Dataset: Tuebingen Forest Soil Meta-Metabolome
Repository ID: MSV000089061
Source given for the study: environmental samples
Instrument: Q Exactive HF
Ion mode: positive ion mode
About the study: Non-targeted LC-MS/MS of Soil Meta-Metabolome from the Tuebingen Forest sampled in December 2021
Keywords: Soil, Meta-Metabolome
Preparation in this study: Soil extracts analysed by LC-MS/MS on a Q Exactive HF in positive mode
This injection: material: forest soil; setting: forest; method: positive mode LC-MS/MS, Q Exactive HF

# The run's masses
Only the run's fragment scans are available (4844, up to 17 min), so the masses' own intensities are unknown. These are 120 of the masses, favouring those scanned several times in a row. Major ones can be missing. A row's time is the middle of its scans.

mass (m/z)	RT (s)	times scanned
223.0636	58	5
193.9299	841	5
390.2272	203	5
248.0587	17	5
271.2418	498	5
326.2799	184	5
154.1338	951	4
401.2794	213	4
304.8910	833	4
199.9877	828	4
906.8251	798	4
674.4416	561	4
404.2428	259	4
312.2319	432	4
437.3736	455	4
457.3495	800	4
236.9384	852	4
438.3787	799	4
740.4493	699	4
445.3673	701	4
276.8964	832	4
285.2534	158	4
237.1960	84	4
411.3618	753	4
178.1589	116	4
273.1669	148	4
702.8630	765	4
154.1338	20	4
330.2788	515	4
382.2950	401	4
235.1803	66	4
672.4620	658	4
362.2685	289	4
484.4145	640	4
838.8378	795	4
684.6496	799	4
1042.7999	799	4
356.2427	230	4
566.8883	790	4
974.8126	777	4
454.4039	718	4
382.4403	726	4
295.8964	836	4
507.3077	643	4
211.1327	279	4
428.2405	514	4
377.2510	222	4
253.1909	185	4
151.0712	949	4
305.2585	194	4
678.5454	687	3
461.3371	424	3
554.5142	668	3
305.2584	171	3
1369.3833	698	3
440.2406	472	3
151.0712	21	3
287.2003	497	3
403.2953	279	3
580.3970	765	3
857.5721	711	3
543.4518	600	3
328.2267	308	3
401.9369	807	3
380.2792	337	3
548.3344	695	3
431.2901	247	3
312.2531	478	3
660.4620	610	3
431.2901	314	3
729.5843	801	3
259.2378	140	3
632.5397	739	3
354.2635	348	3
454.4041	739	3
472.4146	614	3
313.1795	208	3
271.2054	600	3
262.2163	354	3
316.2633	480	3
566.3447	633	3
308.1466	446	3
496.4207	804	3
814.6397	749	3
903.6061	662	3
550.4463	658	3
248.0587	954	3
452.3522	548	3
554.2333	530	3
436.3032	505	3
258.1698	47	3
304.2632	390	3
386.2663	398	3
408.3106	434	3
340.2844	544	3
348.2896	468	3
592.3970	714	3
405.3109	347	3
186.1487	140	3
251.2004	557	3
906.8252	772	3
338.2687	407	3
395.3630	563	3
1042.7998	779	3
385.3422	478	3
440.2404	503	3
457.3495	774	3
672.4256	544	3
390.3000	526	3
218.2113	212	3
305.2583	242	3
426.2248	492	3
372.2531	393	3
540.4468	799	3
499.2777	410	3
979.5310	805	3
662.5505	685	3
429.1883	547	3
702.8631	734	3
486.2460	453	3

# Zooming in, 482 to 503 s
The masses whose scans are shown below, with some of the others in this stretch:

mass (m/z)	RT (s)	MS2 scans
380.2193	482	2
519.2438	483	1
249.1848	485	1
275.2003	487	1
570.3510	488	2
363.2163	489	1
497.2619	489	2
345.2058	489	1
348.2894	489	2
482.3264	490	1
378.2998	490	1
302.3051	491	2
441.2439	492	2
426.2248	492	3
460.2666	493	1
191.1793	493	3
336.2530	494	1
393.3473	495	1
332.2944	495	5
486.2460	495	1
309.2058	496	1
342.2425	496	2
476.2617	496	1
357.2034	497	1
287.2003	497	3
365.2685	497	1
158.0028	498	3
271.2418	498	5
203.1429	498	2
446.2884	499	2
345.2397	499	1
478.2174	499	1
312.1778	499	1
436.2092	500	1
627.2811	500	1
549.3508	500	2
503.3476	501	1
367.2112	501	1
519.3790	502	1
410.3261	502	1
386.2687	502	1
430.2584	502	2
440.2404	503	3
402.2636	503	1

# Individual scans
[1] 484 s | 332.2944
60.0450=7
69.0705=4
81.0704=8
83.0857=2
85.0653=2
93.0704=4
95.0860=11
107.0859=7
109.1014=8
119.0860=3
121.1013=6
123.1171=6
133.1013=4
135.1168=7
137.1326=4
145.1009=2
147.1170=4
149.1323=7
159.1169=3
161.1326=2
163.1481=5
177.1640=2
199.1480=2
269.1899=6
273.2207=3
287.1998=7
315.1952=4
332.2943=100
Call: Assigned ions: 109.1014 C8H13+, 95.0860 C7H11+, 81.0704 C6H9+. The ion is C22H38NO+. Estimated probability 1.00.

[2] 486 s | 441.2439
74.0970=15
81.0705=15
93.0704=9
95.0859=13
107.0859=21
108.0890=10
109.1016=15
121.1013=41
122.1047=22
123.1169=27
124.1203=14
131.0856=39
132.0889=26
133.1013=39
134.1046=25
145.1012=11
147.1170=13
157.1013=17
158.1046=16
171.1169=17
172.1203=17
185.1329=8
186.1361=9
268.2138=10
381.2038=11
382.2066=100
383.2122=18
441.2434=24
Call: Ranked ion formulas (unconfirmed): C18H37N2O10+ 0.17. Fragments with one fitting formula: 171.1169 C13H15+, 157.1013 C12H13+, 109.1016 C8H13+, 107.0859 C8H11+, 95.0859 C7H11+.

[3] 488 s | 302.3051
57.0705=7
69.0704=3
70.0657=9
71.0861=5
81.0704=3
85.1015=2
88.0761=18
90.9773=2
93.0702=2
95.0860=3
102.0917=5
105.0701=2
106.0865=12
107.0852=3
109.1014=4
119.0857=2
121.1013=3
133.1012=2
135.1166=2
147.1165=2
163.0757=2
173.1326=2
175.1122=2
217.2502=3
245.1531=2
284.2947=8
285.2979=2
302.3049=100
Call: The ion is C18H40NO2+. Estimated probability 1.00.

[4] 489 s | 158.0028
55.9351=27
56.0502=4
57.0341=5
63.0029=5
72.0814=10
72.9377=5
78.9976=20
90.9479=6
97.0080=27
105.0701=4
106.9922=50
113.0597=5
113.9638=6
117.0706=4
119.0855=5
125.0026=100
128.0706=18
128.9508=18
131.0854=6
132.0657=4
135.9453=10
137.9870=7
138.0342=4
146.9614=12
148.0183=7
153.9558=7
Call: No confident match or formula.

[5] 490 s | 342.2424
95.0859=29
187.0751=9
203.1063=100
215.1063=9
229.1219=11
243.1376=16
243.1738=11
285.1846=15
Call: Peaks explained: 285.1846 C19H25O2+, 243.1376 C16H19O2+, 203.1063 C13H15O2+, 95.0859 C7H11+. The ion is C22H32NO2+. Estimated probability 1.00.

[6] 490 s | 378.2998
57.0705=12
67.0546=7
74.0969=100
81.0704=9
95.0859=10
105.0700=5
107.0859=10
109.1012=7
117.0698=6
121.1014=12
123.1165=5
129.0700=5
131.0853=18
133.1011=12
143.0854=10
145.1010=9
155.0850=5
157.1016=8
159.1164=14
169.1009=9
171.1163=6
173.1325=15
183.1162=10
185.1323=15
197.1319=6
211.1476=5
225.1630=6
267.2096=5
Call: Fragments: 185.1323 C14H17+, 183.1162 C14H15+, 143.0854 C11H11+, 107.0859 C8H11+, 95.0859 C7H11+, 57.0705 C4H9+. The ion is C23H40NO3+. Estimated probability 0.97.

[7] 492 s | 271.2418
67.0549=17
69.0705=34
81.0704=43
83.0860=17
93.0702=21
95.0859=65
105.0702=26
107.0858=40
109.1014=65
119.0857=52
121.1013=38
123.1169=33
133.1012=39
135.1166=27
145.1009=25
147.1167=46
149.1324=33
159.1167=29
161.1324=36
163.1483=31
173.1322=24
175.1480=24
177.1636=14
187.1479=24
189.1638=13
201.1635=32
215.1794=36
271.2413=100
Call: Fragments: 161.1324 C12H17+, 119.0857 C9H11+, 109.1014 C8H13+, 107.0858 C8H11+, 95.0859 C7H11+, 81.0704 C6H9+. The ion is C20H31+. Estimated probability 1.00.

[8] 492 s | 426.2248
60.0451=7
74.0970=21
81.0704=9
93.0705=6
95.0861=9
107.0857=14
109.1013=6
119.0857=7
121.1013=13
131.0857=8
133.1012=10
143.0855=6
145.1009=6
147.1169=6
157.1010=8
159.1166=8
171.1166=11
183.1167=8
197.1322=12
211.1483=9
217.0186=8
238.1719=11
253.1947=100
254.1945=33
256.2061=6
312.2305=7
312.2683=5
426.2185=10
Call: Best ion formula, uncertain: C23H33NNaO5+. Another ion of the same compound would help confirm this. Estimated probability 0.83.

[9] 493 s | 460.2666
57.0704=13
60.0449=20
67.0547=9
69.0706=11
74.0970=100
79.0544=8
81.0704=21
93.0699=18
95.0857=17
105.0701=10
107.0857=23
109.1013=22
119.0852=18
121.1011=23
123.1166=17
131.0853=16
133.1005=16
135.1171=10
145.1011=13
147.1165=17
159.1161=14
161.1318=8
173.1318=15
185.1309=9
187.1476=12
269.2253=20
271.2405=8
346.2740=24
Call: Best ion formula, uncertain: C24H39NNaO6+. Another ion of the same compound would help confirm this. Estimated probability 0.67.

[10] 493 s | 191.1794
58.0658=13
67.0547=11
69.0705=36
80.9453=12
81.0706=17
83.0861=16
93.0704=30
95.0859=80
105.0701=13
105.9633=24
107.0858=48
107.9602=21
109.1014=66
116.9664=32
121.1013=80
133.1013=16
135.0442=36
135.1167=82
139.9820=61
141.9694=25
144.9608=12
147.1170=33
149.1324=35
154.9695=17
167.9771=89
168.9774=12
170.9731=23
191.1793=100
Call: Fragments: 109.1014 C8H13+, 107.0858 C8H11+, 95.0859 C7H11+. The ion is C14H23+. Estimated probability 1.00.

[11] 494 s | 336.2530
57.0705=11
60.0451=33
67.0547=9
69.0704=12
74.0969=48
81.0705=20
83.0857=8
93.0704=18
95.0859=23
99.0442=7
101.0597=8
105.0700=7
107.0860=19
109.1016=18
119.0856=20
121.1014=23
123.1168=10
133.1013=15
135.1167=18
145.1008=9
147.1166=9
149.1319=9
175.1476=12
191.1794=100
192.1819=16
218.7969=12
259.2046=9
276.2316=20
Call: Fragments: 276.2316 C18H30NO+, 191.1794 C14H23+, 119.0856 C9H11+, 107.0860 C8H11+, 95.0859 C7H11+, 81.0705 C6H9+. The ion is C20H34NO3+. Estimated probability 1.00.

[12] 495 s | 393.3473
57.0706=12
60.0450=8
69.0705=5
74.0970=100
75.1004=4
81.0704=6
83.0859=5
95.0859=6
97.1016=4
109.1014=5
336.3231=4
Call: Fragments with one fitting formula: 109.1014 C8H13+, 95.0859 C7H11+, 83.0859 C6H11+.

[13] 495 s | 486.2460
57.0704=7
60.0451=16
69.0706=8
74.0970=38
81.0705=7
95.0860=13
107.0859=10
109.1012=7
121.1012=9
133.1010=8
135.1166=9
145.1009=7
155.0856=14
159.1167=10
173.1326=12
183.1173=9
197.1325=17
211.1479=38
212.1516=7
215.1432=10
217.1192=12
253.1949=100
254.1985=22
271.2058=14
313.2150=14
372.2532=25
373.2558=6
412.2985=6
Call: Fragments with one fitting formula: 155.0856 C12H11+, 109.1012 C8H13+, 107.0859 C8H11+, 95.0860 C7H11+.

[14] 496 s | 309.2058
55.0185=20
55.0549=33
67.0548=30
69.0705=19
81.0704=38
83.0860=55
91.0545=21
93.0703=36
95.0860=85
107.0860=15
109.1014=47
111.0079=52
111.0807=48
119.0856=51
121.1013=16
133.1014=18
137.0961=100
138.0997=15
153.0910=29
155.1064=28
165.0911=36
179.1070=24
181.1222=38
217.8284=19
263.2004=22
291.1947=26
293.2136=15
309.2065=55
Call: Fragments: 137.0961 C9H13O+, 95.0860 C7H11+, 83.0860 C6H11+. The ion is C18H29O4+. Estimated probability 1.00.

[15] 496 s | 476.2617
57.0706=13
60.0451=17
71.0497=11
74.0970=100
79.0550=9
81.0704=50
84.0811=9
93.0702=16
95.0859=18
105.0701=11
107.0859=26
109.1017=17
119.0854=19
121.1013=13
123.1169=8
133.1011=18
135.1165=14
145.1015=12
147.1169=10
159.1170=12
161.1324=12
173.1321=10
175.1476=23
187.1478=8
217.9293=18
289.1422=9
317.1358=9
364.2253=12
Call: Fragments with one fitting formula: 161.1324 C12H17+, 119.0854 C9H11+, 107.0859 C8H11+, 95.0859 C7H11+, 93.0702 C7H9+.

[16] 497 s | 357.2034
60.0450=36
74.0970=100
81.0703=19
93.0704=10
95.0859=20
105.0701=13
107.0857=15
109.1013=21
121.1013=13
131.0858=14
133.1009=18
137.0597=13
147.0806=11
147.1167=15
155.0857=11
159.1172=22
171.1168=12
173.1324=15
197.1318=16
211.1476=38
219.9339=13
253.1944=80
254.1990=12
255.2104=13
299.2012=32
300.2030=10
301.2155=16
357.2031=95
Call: Fragments: 299.2012 C20H27O2+, 253.1944 C19H25+, 211.1476 C16H19+, 109.1013 C8H13+, 95.0859 C7H11+, 81.0703 C6H9+. C20H30NaO4+; most likely C20H30O4 as [M+Na]+. No structure assigned. Estimated probability 0.96.

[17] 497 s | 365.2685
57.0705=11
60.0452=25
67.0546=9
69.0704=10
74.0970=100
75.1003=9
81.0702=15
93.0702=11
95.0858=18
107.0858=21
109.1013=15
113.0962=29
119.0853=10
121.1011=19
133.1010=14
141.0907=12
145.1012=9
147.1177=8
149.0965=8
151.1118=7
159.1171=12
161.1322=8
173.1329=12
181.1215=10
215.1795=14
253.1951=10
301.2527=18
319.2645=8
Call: C22H37O4+; most likely C22H36O4 as [M+H]+. No structure assigned. Estimated probability 0.83.

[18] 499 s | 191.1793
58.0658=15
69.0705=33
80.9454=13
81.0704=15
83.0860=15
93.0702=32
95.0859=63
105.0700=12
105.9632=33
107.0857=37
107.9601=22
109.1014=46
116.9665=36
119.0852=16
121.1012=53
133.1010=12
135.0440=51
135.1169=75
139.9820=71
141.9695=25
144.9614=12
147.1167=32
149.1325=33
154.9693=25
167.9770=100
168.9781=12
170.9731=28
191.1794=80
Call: Best ion formula, uncertain: C14H23+. Estimated probability 0.80.

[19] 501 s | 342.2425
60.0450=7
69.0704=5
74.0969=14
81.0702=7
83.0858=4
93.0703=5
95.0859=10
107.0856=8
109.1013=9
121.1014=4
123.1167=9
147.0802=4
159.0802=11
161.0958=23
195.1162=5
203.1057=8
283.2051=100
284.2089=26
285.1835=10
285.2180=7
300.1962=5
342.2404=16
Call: Assigned product ions: 283.2051 C20H27O+, 161.0958 C11H13O+, 74.0969 C4H12N+. Tentatively CC(=O)NC(=O)C=C(C)C=CC=C(C)C=CC1=C(C)CCCC1(C)C or a related isomer (C22H31NO2, [M+H]+). Estimated probability 0.50.
Chance of each structure for C22H31NO2 [M+H]+:
- CC(=O)NC(=O)C=C(C)C=CC=C(C)C=CC1=C(C)CCCC1(C)C (0.26)
- CC(=O)NCC1(C)CCCC2(C)c3ccc(C(C)C)cc3C(=O)CC12 (0.05)
- something else (0.69)

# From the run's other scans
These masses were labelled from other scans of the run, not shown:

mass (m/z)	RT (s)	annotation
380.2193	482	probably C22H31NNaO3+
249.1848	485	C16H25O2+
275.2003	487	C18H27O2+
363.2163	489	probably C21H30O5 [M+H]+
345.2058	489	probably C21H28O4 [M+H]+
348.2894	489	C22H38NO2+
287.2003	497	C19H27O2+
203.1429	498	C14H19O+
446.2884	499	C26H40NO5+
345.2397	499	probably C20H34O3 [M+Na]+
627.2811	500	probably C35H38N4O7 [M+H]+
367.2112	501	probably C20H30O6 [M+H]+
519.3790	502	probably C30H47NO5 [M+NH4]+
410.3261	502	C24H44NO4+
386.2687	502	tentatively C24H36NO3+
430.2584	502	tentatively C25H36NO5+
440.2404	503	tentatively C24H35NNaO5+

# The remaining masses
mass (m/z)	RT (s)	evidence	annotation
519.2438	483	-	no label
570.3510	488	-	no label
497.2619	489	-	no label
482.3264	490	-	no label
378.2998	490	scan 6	C23H40NO3+
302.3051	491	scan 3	C18H40NO2+
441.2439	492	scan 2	no label
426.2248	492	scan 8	tentatively C23H33NNaO5+
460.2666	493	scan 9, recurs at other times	tentatively C24H39NNaO6+ (perhaps background, or a peak's tail)
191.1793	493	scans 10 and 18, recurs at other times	C14H23+ (perhaps background, or a peak's tail)
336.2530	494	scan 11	C20H34NO3+
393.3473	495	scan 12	no label
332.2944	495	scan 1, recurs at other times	C22H38NO+ (perhaps background, or a peak's tail)
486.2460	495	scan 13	no label
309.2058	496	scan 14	C18H29O4+
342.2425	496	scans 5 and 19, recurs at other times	tentatively CC(=O)NC(=O)C=C(C)C=CC=C(C)C=CC1=C(C)CCCC1(C)C or an isomer, C22H31NO2 [M+H]+ (perhaps background, or a peak's tail)
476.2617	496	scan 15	no label
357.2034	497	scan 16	probably C20H30O4 [M+Na]+
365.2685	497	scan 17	probably C22H36O4 [M+H]+
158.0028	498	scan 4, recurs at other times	no label (perhaps background, or a peak's tail)
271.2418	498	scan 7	C20H31+
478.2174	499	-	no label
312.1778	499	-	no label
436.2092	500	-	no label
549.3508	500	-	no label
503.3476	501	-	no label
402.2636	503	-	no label